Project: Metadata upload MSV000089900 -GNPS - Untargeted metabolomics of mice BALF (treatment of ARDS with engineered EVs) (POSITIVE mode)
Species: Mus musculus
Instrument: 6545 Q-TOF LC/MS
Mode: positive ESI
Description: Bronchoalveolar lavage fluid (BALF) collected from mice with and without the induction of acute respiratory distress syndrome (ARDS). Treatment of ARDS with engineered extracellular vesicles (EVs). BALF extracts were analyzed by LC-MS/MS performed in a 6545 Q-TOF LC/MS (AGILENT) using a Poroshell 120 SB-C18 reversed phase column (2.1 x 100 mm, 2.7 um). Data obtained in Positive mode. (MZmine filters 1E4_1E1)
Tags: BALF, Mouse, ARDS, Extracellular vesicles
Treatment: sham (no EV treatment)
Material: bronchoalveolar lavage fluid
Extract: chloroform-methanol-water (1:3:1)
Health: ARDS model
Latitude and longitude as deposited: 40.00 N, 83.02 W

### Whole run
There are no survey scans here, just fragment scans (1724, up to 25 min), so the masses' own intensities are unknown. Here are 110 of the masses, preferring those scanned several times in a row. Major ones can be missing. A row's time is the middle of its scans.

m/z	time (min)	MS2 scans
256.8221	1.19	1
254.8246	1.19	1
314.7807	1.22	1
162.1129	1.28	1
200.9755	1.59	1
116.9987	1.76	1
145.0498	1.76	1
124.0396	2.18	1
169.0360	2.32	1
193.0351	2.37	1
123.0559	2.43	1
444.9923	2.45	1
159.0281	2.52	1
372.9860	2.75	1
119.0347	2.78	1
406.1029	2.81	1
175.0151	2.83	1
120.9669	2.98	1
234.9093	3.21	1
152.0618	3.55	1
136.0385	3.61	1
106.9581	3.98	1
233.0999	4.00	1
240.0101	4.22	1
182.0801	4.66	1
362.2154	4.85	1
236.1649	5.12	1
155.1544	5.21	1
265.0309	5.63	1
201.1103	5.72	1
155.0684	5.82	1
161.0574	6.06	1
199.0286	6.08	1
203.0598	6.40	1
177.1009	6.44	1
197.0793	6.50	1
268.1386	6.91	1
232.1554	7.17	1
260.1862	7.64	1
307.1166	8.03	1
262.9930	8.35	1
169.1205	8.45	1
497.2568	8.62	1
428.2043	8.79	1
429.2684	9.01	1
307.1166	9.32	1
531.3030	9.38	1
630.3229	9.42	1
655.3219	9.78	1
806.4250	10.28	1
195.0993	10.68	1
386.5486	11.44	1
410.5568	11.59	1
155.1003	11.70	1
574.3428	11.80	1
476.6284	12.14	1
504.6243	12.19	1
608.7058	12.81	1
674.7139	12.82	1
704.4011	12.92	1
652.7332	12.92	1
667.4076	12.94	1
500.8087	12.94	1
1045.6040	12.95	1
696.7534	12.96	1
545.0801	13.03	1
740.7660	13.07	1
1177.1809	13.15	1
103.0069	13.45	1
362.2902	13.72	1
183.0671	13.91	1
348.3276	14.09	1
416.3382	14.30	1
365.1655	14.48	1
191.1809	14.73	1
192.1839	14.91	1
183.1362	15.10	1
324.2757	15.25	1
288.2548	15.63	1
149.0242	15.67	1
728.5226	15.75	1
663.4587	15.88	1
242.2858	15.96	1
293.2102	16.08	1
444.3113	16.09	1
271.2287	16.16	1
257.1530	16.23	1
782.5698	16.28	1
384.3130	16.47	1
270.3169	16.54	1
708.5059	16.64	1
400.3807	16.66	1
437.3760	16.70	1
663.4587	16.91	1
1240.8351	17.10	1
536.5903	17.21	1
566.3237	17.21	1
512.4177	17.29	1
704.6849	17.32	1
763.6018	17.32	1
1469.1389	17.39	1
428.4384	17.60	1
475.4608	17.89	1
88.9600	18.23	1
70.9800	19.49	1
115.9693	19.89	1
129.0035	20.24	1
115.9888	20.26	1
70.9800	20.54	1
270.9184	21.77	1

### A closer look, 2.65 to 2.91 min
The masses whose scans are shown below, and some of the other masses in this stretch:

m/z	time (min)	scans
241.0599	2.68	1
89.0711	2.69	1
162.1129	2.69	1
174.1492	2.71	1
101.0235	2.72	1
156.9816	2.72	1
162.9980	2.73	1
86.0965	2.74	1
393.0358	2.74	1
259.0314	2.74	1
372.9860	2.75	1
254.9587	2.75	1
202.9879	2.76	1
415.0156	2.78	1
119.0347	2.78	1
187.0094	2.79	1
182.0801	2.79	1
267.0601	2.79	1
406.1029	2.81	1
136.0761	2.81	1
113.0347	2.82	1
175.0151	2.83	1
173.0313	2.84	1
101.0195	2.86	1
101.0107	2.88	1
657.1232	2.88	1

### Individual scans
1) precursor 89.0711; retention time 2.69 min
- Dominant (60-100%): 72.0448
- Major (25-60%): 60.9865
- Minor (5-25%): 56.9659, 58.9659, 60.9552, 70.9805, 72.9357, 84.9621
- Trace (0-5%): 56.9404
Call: Ion C3H9N2O+, likely [M+H]+ of C3H8N2O; structure open. Estimated probability 0.78.
Ranked candidates for C3H8N2O [M+H]+:
14% 1,1-Dimethylurea, CN(C)C(N)=O
8% alaninamide, CC(N)C(N)=O
3% beta-alaninamide, NCCC(N)=O
75% none of these
Annotated peaks:
m/z 72.0448 C3H6NO+

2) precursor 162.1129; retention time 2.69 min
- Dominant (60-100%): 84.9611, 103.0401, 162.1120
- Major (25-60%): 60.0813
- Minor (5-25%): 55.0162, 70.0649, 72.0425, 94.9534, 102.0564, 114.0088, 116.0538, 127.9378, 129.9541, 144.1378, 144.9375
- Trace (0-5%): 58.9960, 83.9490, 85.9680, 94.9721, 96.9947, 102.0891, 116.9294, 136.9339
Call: Ion formula C7H16NO3+; adduct and structure open.

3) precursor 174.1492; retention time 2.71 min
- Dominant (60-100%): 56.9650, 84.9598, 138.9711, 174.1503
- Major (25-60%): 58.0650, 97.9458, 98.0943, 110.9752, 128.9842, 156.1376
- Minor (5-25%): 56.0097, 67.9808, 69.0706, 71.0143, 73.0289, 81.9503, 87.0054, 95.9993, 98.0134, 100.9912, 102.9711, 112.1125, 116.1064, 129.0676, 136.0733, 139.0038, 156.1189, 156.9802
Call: Best ion formula, uncertain: C9H20NO2+. Much of the strong signal is not assigned to this ion.

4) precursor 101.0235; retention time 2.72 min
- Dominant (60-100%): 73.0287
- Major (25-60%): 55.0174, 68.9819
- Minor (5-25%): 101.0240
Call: Ion formula C4H5O3+; adduct and structure open. Estimated probability 1.00.
Annotated peaks:
m/z 55.0174 C3H3O+
m/z 73.0287 C3H5O2+
m/z 101.0240 C4H5O3+ precursor

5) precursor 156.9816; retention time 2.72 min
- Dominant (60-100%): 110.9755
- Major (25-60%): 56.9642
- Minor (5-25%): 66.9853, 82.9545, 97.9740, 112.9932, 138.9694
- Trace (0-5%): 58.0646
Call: Reads as inorganic or metal-containing ion. Estimated probability 0.80.

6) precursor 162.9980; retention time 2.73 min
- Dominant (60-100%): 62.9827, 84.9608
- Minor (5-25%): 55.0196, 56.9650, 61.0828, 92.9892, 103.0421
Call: Reads as inorganic or metal-containing ion. A better scan would help confirm this. Estimated probability 0.73.

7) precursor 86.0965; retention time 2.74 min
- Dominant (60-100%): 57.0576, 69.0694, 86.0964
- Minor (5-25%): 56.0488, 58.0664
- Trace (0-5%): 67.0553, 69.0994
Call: Ion C5H12N+, likely [M+H]+ of C5H11N; structure open. Estimated probability 0.92.
Ranked candidates for C5H11N [M+H]+:
12% pentan-2-imine, CCCC(C)=N
7% 2-methylbutan-1-imine, CCC(C)C=N
81% none of these
Annotated peaks:
m/z 56.0488 C3H6N+
m/z 69.0694 C5H9+
m/z 86.0964 C5H12N+ precursor

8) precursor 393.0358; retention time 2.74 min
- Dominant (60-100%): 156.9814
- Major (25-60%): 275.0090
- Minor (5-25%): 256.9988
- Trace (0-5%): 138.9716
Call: Tentative formulas, best first: C10H19O12P2+ 0.69; C11H13N4O10S+ 0.11. If C10H19O12P2+: fragments: 275.0090 C6H13O8P2+, 256.9988 C6H11O7P2+, 156.9814 C2H7O4P2+. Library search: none.

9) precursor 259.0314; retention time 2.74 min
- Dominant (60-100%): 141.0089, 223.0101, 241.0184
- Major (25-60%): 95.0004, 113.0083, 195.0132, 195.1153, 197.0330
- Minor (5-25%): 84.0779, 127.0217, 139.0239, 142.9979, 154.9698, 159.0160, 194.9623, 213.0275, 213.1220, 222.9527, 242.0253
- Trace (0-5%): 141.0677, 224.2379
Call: Precursor loses 2 H2O to 223.0101. No confident formula. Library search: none.

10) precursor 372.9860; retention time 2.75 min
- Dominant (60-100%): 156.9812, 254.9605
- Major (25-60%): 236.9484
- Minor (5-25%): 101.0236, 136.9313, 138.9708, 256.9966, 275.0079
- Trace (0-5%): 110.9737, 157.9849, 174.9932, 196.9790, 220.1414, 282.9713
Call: Reads as inorganic or metal-containing ion. Estimated probability 0.80.

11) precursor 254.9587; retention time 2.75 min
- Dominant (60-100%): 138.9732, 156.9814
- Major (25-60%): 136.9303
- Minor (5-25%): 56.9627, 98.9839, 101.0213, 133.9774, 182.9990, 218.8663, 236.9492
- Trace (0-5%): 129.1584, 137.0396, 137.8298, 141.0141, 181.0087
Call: Reads as inorganic or metal-containing ion. Estimated probability 0.80.

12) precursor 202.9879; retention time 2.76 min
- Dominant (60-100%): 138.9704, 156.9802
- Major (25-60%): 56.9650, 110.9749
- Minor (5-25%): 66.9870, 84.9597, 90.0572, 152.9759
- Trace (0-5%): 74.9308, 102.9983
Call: Reads as inorganic or metal-containing ion. Estimated probability 0.80.

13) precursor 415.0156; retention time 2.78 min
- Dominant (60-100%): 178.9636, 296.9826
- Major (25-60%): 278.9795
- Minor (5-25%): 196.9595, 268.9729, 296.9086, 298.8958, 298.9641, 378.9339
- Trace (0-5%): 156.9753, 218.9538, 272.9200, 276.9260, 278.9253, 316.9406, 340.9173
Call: Reads as inorganic or metal-containing ion. Estimated probability 0.80.

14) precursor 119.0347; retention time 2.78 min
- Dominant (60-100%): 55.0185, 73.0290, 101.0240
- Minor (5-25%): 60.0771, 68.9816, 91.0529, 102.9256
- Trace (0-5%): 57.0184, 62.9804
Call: Ion C4H7O4+, likely [M+H]+ of C4H6O4; structure open. Estimated probability 0.95.
Ranked candidates for C4H6O4 [M+H]+:
34% Succinic acid, O=C(O)CCC(=O)O
66% none of these
Annotated peaks:
m/z 55.0185 C3H3O+
m/z 73.0290 C3H5O2+
m/z 101.0240 C4H5O3+

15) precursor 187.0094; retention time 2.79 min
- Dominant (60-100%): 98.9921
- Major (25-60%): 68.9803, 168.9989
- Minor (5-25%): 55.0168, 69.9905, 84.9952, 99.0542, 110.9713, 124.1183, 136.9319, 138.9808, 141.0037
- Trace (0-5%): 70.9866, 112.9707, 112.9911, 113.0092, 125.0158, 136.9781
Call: Precursor loses H2O to 168.9989, CH2O2 to 141.0037. No confident formula. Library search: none.

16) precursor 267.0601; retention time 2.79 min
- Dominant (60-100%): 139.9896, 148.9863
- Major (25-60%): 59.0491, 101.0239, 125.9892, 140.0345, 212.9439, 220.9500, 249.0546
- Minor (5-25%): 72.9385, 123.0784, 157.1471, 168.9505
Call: Best ion formula, uncertain: C9H12N2NaO6+.

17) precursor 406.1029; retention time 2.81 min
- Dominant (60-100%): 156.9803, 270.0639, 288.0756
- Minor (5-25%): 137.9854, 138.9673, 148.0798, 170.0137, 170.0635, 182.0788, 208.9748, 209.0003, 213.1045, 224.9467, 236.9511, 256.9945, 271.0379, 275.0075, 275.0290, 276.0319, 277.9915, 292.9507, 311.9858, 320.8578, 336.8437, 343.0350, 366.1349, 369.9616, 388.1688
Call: Tentative formulas, best first: C14H21N3O9P+ 0.22. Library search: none.

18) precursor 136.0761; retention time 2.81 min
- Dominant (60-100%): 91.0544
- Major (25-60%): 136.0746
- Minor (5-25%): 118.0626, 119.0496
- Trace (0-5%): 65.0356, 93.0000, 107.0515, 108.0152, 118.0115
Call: Ion formula C8H10NO+; adduct and structure open. Estimated probability 0.98. Likely class: Phenols. A better scan would help confirm this.
Annotated peaks:
m/z 91.0544 C7H7+
m/z 119.0496 C8H7O+
m/z 136.0746 C8H10NO+ precursor

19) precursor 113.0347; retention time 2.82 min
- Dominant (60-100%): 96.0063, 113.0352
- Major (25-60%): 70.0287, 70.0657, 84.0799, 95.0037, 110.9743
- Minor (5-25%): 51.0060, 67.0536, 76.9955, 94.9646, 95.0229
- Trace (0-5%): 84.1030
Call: Ion C4H5N2O2+, likely [M+H]+ of C4H4N2O2; structure open.

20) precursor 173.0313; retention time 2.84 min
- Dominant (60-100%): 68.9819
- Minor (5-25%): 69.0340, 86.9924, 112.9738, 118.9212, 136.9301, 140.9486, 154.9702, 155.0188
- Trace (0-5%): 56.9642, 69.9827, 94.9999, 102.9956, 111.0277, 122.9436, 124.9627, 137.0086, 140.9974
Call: Reads as inorganic or metal-containing ion. Estimated probability 0.80.

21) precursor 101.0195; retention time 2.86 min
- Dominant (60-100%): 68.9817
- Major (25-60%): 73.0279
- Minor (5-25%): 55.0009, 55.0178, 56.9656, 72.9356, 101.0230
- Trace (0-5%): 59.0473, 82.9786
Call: No confident formula. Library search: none.

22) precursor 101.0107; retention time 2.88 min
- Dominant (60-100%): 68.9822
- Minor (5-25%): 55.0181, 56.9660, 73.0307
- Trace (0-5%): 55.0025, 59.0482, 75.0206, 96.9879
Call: Reads as inorganic or metal-containing ion. Estimated probability 0.80.

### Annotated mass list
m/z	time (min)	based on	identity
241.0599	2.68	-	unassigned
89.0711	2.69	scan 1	probably C3H8N2O [M+H]+
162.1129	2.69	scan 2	probably C7H16NO3+
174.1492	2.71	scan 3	tentatively C9H20NO2+ (the spectrum may be mixed)
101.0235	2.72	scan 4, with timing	probably [M+H-H2O]+ of the molecule that gives 119.0347 (C4H6O4)
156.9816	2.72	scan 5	probably an inorganic or metal-containing ion
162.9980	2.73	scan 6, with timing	probably [M+2Na-H]+ of the molecule that gives 119.0347 (C4H6O4)
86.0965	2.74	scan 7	probably C5H11N [M+H]+
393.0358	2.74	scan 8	unassigned
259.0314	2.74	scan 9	unassigned
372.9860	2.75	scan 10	probably an inorganic or metal-containing ion
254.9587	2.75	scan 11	probably an inorganic or metal-containing ion
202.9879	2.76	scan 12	probably an inorganic or metal-containing ion
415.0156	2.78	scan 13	probably an inorganic or metal-containing ion
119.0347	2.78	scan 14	probably C4H6O4 [M+H]+
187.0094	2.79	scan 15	unassigned
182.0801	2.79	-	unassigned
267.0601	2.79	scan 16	tentatively C9H12N2NaO6+
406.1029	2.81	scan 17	unassigned
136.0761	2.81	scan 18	probably C8H10NO+
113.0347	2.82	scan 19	probably C4H4N2O2 [M+H]+
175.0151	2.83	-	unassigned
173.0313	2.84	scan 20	probably an inorganic or metal-containing ion
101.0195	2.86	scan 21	unassigned
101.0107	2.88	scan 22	probably an inorganic or metal-containing ion
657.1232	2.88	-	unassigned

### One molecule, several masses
- At 2.78 min, 3 masses probably come from one molecule, C4H6O4: 119.0347 [M+H]+, 101.0235 [M+H-H2O]+ and 162.9980 [M+2Na-H]+.